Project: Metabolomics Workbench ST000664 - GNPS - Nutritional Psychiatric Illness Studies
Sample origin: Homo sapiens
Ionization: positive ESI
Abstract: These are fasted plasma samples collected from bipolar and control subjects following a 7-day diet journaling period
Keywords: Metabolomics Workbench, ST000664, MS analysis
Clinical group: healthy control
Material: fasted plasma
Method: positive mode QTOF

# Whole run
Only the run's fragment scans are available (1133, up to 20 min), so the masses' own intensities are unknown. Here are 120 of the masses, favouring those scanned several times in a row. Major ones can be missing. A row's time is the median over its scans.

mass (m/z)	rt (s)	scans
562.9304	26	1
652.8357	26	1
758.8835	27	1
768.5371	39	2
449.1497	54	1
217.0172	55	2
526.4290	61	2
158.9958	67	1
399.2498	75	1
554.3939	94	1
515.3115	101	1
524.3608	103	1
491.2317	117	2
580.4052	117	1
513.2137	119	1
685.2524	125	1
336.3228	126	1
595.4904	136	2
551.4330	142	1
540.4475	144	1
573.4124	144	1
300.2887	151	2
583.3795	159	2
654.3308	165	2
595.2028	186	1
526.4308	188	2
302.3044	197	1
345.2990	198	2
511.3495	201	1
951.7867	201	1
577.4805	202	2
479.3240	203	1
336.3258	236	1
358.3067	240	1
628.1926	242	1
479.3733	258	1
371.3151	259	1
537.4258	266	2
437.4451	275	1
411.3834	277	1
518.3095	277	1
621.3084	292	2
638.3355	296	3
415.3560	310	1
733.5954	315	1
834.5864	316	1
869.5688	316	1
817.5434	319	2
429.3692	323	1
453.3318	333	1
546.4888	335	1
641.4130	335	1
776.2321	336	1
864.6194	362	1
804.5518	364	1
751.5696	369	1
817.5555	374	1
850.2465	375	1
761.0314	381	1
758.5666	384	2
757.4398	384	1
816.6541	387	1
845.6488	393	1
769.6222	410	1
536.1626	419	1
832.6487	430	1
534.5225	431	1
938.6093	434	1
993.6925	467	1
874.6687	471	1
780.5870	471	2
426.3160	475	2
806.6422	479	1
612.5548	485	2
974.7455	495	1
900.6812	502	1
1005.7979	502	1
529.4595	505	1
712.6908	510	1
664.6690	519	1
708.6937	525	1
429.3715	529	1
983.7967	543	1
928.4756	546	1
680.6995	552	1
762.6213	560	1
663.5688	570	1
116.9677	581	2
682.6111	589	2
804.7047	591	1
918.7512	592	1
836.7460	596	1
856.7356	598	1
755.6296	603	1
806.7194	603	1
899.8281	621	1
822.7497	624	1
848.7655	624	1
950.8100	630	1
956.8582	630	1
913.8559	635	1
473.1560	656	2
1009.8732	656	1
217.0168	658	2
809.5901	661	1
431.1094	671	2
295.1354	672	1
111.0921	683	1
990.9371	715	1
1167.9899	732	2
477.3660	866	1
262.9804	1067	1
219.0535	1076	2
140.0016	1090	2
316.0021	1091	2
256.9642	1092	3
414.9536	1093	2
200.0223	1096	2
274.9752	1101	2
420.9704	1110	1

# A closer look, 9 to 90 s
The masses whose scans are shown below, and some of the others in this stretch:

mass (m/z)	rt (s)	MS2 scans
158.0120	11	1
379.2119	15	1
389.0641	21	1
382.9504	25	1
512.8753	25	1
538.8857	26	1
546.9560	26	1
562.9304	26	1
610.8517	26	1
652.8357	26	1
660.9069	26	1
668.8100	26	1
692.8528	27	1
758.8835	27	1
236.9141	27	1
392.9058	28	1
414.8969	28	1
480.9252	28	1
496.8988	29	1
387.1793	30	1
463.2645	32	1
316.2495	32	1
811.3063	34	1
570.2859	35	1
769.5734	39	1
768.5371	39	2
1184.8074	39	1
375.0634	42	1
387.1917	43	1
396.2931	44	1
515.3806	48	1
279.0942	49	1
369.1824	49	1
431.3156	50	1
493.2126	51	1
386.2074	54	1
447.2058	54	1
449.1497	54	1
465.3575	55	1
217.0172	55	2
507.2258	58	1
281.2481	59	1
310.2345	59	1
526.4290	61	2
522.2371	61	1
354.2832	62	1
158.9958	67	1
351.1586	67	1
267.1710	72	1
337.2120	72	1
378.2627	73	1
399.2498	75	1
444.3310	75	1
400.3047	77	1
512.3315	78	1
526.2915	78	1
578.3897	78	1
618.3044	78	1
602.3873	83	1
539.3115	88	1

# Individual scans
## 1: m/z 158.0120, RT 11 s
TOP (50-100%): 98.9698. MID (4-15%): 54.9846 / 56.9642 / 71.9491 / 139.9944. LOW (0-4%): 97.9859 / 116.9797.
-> Reads as inorganic or metal-containing ion.

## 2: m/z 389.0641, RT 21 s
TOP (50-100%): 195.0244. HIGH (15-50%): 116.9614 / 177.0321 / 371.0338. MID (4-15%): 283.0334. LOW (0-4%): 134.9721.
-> Formula candidates: C18H12F3N4OS+, score 0.55. The first would be C18H11F3N4OS as [M+H]+. Under C18H12F3N4OS+: assigned product ions: 283.0334 C15H8FN2OS+, 116.9614 CF3OS+.

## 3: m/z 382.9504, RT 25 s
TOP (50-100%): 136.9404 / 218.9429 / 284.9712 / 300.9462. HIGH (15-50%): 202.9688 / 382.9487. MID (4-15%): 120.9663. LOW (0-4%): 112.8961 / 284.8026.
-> Reads as inorganic or metal-containing ion.

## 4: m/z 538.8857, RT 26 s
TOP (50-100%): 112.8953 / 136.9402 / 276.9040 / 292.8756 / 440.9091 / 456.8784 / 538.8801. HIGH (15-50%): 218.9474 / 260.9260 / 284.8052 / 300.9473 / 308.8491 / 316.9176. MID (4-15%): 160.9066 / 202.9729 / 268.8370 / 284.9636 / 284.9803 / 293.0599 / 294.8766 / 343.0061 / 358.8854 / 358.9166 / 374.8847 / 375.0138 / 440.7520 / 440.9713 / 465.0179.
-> Reads as inorganic or metal-containing ion.

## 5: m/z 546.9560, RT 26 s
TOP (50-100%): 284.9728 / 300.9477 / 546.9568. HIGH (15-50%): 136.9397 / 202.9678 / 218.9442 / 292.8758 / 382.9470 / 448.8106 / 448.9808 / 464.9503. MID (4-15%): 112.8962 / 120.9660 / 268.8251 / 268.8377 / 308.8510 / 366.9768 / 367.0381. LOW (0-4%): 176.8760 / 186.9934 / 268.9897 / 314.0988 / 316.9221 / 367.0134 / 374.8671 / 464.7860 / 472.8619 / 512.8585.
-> Reads as inorganic or metal-containing ion.

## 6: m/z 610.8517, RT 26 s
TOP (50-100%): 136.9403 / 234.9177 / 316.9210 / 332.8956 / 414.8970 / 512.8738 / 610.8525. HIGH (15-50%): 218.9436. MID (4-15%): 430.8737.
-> Reads as inorganic or metal-containing ion.

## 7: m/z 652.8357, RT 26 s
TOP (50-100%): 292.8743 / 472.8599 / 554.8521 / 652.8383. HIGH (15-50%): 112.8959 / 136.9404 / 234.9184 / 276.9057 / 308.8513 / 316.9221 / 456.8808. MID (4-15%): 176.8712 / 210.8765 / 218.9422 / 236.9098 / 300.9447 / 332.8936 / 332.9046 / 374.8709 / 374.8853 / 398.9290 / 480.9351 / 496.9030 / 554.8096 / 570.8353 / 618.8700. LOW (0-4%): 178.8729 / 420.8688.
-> Reads as inorganic or metal-containing ion.

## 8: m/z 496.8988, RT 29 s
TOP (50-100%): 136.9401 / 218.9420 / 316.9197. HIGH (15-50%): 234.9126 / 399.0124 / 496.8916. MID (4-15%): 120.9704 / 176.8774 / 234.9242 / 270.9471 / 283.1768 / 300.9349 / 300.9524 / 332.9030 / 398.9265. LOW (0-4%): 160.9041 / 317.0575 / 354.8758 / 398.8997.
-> Reads as inorganic or metal-containing ion.

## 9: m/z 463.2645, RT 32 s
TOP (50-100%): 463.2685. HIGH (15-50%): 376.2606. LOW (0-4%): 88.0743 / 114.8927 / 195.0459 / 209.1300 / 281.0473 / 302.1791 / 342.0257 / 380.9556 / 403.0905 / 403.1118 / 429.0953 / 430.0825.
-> Ion formula probably C21H44KO8+. Another ion of the same compound would help confirm this.

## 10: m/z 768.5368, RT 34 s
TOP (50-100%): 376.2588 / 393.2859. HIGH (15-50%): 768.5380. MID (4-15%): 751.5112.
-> Likely formula C21H33N3O3 ([2M+NH4]+, ion C42H70N7O6+). Another ion of the same compound would help confirm this.
Peak assignments:
m/z 393.2859 C21H37N4O3+
m/z 751.5112 C42H67N6O6+
m/z 768.5380 precursor

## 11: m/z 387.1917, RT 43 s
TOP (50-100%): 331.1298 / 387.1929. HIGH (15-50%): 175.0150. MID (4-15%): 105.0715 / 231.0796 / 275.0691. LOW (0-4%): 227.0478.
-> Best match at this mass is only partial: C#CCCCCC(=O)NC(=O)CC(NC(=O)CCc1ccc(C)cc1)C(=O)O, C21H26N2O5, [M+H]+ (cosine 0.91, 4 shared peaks). Formula candidates: C19H32O6P+, score 0.54. The first would be C19H31O6P as [M+H]+. Under C19H32O6P+: assigned ions: 331.1298 C15H24O6P+, 275.0691 C11H16O6P+, 231.0796 C10H16O4P+, 175.0150 C6H8O4P+.

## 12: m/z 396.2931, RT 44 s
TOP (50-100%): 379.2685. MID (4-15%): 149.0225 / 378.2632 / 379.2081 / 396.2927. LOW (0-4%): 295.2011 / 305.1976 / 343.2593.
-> Formula candidates: C19H42NO7+, score 0.66. The first would be C19H38O7 as [M+NH4]+. Precursor loses NH3 to 379.2685.

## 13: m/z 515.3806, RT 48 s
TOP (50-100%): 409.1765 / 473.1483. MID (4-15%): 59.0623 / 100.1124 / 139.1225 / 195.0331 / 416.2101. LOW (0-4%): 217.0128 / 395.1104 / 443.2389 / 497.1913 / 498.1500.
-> By mass alone: 139.1225 C8H15N2+, 100.1124 C6H14N+.

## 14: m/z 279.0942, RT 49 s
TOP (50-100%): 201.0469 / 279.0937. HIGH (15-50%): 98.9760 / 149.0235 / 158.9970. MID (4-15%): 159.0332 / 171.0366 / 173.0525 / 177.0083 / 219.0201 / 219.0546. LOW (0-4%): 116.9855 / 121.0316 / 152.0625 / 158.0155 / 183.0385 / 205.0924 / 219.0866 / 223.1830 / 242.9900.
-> [M+H]+ of C18H15OP: Triphenylphosphine oxide, O=P(c1ccccc1)(c1ccccc1)c1ccccc1, or an isomer much like it.

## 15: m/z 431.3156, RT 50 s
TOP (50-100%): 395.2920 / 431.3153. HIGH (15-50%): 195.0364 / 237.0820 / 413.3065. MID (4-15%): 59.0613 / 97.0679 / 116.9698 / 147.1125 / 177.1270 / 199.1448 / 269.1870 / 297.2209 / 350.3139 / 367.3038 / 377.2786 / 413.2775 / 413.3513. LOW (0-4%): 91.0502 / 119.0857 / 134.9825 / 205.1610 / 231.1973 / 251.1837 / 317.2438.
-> Ion formula probably C27H43O4+.

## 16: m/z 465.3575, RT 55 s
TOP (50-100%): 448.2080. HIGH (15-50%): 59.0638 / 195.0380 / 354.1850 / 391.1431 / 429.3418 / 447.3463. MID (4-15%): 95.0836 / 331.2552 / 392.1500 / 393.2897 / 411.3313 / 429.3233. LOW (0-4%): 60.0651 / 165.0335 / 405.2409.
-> Ion formula probably C28H49O5+. This scan alone may not settle the call.

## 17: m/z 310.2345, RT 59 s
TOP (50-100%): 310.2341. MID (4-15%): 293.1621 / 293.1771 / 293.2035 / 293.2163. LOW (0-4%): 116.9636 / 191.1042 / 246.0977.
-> The ion is C16H33NNaO3+. Another ion of the same compound would help confirm this.

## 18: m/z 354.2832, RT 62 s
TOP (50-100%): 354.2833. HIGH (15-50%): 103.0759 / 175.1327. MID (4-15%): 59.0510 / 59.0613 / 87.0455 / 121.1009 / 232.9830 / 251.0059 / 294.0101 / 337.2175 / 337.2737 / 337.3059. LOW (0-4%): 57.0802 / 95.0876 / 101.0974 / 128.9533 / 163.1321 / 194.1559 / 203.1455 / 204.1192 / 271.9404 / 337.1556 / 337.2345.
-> Ion formula probably C17H40NO6+. This scan alone may not settle the call.

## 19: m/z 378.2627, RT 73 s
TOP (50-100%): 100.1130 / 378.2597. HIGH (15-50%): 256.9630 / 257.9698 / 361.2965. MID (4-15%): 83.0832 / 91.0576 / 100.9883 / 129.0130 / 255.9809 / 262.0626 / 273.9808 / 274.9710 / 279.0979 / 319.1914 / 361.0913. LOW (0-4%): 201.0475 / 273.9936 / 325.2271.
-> Precursor loses C3H9N to 319.1914. By mass alone: 100.1130 C6H14N+.

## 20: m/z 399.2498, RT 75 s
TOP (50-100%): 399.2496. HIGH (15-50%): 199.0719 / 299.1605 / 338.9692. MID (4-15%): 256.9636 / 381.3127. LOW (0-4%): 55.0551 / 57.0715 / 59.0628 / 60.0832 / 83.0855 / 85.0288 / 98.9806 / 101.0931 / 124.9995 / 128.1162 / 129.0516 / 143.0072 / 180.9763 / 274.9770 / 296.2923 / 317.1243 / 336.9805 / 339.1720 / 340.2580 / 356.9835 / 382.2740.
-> The ion is C18H40O7P+. This scan alone may not settle the call.

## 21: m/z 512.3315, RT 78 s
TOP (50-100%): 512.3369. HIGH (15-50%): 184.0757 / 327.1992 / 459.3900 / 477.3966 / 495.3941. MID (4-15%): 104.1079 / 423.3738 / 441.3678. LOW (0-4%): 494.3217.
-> The ion is C24H51NO8P+. This scan alone may not settle the call.

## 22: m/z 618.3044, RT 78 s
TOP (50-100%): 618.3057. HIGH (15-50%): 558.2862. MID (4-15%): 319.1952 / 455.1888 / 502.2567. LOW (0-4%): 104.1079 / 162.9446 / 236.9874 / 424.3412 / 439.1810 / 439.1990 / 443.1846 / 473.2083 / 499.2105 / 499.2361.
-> Precursor loses C2H4O2 to 558.2862. By mass alone: 104.1079 C5H14NO+. Commonly read as 104.1079 (choline), though other structures fit.

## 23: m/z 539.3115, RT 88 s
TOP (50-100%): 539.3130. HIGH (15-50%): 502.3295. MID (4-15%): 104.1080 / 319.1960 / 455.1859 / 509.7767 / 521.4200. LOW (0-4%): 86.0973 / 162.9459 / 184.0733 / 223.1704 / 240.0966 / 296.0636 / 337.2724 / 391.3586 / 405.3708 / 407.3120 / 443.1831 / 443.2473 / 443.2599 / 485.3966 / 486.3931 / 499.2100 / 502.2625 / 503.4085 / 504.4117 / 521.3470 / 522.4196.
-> By mass alone: 104.1080 C5H14NO+, 86.0973 C5H12N+. Commonly read as 104.1080 (choline), though other structures fit.

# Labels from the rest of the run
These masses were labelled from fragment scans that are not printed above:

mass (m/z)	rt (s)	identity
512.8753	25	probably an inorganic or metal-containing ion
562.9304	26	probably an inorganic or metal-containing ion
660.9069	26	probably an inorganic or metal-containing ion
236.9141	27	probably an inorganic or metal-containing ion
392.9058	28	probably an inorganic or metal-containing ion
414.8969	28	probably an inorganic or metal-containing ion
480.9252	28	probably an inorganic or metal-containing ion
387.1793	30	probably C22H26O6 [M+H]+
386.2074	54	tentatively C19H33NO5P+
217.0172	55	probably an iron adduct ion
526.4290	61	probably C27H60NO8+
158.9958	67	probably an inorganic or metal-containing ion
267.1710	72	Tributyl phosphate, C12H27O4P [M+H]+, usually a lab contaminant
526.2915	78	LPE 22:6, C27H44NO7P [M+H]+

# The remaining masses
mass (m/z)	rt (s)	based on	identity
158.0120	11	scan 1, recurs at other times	probably an inorganic or metal-containing ion (perhaps background, or a peak's tail)
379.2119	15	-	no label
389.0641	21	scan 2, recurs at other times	no label (perhaps background, or a peak's tail)
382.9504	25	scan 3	probably an inorganic or metal-containing ion
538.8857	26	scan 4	probably an inorganic or metal-containing ion
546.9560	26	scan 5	probably an inorganic or metal-containing ion
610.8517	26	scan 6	probably an inorganic or metal-containing ion
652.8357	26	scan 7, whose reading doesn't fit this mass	no label
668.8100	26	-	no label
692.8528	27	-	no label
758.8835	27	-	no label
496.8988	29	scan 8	probably an inorganic or metal-containing ion
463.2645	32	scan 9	tentatively C21H44KO8+
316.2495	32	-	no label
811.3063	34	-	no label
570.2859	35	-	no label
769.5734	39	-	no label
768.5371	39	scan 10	probably C21H33N3O3 [2M+NH4]+
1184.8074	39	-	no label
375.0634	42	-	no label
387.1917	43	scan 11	no label
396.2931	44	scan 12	no label
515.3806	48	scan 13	no label
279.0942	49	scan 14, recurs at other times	likely Triphenylphosphine oxide or an isomer, C18H15OP [M+H]+, usually a lab contaminant (perhaps background, or a peak's tail)
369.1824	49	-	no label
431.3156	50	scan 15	tentatively C27H43O4+
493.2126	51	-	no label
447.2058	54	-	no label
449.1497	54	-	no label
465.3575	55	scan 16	tentatively C28H49O5+
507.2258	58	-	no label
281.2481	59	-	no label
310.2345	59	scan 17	probably C16H33NNaO3+
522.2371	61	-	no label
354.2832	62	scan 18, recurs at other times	tentatively C17H40NO6+ (perhaps background, or a peak's tail)
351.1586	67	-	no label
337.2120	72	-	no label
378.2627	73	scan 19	no label
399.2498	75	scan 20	probably C18H40O7P+
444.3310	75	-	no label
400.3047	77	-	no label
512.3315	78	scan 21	probably C24H51NO8P+
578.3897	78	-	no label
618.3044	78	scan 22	no label
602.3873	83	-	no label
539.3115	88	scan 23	no label